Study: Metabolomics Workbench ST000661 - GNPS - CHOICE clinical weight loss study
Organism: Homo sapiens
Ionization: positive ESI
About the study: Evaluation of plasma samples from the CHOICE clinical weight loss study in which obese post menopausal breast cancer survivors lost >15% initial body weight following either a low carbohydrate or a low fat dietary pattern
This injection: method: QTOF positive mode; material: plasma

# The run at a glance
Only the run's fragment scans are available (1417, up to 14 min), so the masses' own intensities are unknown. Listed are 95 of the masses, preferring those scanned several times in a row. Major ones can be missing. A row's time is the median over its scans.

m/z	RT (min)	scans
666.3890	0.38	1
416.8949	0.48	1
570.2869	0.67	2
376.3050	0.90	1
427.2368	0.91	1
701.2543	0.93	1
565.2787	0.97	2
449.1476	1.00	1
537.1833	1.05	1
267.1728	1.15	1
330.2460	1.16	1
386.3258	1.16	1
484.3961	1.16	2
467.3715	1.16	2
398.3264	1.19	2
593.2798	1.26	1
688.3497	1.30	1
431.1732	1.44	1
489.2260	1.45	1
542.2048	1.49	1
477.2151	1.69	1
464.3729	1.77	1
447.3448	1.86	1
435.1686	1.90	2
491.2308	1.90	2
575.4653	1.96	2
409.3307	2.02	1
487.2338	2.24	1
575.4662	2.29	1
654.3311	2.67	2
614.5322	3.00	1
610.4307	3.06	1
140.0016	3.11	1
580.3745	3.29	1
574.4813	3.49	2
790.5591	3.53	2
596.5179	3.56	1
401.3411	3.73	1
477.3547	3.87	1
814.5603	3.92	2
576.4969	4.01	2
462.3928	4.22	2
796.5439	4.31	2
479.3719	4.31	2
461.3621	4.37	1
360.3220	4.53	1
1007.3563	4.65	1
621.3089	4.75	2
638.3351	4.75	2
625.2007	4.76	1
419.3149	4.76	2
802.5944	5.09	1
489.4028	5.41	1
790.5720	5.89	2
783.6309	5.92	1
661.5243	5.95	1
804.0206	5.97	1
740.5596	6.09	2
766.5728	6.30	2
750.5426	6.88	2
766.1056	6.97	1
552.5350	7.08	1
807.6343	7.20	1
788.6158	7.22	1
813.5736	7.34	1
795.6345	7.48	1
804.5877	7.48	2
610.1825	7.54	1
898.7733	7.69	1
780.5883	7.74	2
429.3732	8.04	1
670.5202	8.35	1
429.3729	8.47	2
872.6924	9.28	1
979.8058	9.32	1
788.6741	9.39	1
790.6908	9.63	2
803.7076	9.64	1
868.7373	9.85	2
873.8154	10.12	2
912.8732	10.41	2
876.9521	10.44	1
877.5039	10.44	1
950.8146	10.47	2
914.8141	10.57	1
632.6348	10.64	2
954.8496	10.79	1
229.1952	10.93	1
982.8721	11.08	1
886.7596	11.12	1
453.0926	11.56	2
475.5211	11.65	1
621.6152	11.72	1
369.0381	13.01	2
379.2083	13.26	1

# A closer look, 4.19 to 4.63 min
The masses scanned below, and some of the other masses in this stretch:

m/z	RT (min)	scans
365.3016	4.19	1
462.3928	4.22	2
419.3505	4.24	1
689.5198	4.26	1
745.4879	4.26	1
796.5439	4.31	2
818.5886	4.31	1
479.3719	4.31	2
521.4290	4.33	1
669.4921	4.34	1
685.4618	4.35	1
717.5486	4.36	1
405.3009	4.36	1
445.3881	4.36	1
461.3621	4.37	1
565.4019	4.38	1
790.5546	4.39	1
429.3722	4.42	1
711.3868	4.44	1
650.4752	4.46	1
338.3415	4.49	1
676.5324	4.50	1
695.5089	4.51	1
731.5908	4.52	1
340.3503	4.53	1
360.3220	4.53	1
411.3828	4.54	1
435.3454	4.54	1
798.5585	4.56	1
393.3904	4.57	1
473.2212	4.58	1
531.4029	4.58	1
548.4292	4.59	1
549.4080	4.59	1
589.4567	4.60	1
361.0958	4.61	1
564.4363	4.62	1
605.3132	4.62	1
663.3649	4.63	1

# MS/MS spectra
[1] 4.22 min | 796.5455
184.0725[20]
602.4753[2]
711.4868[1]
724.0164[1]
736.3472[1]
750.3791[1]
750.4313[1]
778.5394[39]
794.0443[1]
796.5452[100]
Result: Likely formula C44H78NO9P ([M+H]+, ion C44H79NO9P+). Class: Glycerophospholipids.
Fragment ions: 184.0725 = C5H15NO4P+; 778.5394 = C44H77NO8P+ (loss of H2O); 796.5452 = C44H79NO9P+ (precursor)

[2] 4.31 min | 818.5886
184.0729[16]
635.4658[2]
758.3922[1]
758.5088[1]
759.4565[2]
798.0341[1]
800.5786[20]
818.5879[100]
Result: Likely formula C44H84NO10P ([M+H]+, ion C44H85NO10P+). Class: Glycerophospholipids. This scan alone may not settle the call.
Fragment ions: 184.0729 = C5H15NO4P+; 635.4658 = C34H68O8P+; 800.5786 = C44H83NO9P+ (loss of H2O); 818.5879 = C44H85NO10P+ (precursor)

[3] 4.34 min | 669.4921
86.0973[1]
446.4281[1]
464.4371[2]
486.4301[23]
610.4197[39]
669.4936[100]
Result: Tentatively the lipid SM 30:1;O2 (C35H71N2O6P, [M+Na]+).
Fragment ions: 610.4197 = C32H62NNaO6P+ (loss of C3H9N); 669.4936 = C35H71N2NaO6P+ (precursor)

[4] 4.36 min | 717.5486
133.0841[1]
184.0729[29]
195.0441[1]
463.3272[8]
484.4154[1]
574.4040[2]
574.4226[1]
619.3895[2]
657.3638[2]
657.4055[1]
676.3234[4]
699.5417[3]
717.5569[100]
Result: Tentatively the lipid SM 34:2;O3 (C39H77N2O7P, [M+H]+). This scan alone may not settle the call.
Fragment ions: 184.0729 = C5H15NO4P+; 463.3272 = C23H48N2O5P+; 699.5417 = C39H76N2O6P+ (loss of H2O); 717.5569 = C39H78N2O7P+ (precursor)

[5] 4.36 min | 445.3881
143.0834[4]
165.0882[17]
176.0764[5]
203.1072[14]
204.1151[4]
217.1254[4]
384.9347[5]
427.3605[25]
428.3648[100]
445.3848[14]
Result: Formula candidates: C27H49N4O+, score 0.68. If right, neutral C27H48N4O, [M+H]+. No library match.

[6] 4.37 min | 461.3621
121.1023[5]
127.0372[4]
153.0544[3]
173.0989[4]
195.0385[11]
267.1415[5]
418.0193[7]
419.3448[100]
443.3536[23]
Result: Ion formula C29H49O4+; adduct and structure open. This scan alone may not settle the call. Some main peaks are unassigned, so the spectrum may be mixed.

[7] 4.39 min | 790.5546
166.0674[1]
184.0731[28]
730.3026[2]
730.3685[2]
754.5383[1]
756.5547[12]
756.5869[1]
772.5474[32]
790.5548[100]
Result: Tentative composition C42H81NO10P+.
Fragment ions: 184.0731 = C5H15NO4P+; 754.5383 = C42H77NO8P+ (loss of 2 H2O); 772.5474 = C42H79NO9P+ (loss of H2O); 790.5548 = C42H81NO10P+ (precursor)

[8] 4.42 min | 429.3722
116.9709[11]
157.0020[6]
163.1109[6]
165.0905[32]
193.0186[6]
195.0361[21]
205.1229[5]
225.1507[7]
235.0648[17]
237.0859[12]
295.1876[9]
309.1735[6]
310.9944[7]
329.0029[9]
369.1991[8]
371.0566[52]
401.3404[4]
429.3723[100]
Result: Tentative composition C29H49O2+. This scan alone may not settle the call.

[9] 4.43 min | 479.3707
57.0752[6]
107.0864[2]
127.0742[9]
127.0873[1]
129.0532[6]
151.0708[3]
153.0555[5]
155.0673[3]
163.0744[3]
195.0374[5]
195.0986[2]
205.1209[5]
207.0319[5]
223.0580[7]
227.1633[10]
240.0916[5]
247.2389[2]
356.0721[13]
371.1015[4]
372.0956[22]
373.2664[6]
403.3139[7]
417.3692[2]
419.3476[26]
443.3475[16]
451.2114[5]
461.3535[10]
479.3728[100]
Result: Tentative composition C29H51O5+. This scan alone may not settle the call.

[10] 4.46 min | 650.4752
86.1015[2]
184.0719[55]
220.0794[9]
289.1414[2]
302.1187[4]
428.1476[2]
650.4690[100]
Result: [M+H]+ of PC 26:0, C34H68NO8P (rule-based lipid annotation).

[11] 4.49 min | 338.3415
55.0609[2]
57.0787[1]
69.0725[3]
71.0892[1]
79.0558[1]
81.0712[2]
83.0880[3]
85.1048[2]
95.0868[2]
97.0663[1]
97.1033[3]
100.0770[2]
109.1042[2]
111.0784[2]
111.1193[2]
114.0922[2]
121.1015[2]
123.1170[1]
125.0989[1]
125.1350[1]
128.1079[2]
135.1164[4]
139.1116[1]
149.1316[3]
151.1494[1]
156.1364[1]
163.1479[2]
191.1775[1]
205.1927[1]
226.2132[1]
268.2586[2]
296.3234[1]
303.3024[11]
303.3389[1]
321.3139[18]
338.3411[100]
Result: Small ions: 135.1164 C10H15+, 123.1170 C9H15+, 121.1015 C9H13+. Formula: undetermined. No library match.

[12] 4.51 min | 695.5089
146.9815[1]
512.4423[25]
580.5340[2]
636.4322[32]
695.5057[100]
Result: Ion formula C37H73N2NaO6P+; adduct and structure open. This scan alone may not settle the call.

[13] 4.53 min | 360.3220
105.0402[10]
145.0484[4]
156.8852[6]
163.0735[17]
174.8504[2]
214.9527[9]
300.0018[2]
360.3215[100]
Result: Tentative composition C22H43NNaO+. Another ion of the same compound would help confirm this.

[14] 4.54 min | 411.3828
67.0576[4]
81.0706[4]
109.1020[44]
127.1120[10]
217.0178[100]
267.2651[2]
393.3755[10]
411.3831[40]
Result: Tentative composition C26H51O3+.

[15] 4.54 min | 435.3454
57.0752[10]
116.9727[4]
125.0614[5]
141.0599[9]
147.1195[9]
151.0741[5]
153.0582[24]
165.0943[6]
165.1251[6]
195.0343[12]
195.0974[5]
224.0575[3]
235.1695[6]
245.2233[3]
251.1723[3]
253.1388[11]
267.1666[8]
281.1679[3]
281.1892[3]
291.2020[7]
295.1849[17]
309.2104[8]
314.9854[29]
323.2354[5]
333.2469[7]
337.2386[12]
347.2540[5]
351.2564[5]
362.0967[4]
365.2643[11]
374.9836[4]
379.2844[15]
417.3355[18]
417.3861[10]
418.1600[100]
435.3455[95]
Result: Ion formula C27H47O4+; adduct and structure open. This scan alone may not settle the call. Some main peaks are unassigned, so the spectrum may be mixed.

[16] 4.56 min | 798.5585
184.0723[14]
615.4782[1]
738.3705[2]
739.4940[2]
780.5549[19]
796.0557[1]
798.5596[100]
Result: Tentatively the lipid PC 36:4;O (C44H80NO9P, [M+H]+). This scan alone may not settle the call.
Fragment ions: 184.0723 = C5H15NO4P+; 739.4940 = C41H72O9P+ (loss of C3H9N); 780.5549 = C44H79NO8P+ (loss of H2O); 798.5596 = C44H81NO9P+ (precursor)

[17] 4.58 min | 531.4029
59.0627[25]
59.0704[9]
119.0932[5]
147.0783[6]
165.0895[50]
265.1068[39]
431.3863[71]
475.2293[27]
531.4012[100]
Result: [M+H]+ of C33H54O5: vitamin e succinate, Cc1c(C)c2c(c(C)c1OC(=O)CCC(=O)O)CCC(C)(CCCC(C)CCCC(C)CCCC(C)C)O2, or an isomer much like it.

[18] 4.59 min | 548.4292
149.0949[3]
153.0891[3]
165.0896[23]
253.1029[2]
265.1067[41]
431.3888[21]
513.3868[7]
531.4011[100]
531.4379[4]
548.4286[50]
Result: Comes out with scan 17, and together they fit one molecule, C33H54O5, as [M+H]+ there and [M+NH4]+ here. The ion is then C33H58NO5+.

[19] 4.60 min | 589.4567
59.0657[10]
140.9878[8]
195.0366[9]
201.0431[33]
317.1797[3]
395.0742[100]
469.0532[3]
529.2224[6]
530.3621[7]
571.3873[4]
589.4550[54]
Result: Tentative composition C35H61N2O5+. Another ion of the same compound would help confirm this.

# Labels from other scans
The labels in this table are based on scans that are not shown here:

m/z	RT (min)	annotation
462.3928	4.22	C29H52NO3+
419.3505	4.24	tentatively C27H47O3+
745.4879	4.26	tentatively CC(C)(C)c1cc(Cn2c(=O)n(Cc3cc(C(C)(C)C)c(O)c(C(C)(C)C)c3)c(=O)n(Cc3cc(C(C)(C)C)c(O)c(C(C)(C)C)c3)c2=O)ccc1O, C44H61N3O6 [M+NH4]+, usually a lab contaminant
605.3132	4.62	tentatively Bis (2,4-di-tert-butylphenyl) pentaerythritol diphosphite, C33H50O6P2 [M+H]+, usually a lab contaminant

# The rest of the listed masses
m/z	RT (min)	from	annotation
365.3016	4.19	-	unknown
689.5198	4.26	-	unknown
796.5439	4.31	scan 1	probably C44H78NO9P [M+H]+
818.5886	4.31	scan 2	probably C44H84NO10P [M+H]+
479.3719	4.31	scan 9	tentatively C29H51O5+
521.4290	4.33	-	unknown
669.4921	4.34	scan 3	tentatively SM 30:1;O2, C35H71N2O6P [M+Na]+
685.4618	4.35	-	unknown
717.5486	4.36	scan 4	tentatively SM 34:2;O3, C39H77N2O7P [M+H]+
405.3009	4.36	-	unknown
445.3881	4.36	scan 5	unknown
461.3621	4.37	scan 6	probably C29H49O4+ (the spectrum may be mixed)
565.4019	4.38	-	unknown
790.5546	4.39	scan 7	tentatively C42H81NO10P+
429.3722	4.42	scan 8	tentatively C29H49O2+
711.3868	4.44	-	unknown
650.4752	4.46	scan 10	PC 26:0, C34H68NO8P [M+H]+
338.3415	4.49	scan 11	unknown
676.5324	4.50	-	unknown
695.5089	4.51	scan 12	probably C37H73N2NaO6P+
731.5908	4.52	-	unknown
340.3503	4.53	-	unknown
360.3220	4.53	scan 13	tentatively C22H43NNaO+
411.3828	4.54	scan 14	tentatively C26H51O3+
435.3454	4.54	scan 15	probably C27H47O4+ (the spectrum may be mixed)
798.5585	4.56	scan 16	tentatively PC 36:4;O, C44H80NO9P [M+H]+
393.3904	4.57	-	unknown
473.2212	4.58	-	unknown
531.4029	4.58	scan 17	likely vitamin e succinate or an isomer, C33H54O5 [M+H]+
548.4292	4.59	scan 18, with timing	probably [M+NH4]+ of the molecule that gives 531.4029 (likely vitamin e succinate or an isomer)
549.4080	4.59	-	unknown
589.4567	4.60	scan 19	tentatively C35H61N2O5+
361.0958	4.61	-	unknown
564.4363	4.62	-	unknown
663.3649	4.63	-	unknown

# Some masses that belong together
- At 4.58 min, 2 masses probably come from one molecule, likely vitamin e succinate or an isomer (C33H54O5): 531.4029 [M+H]+ and 548.4292 [M+NH4]+.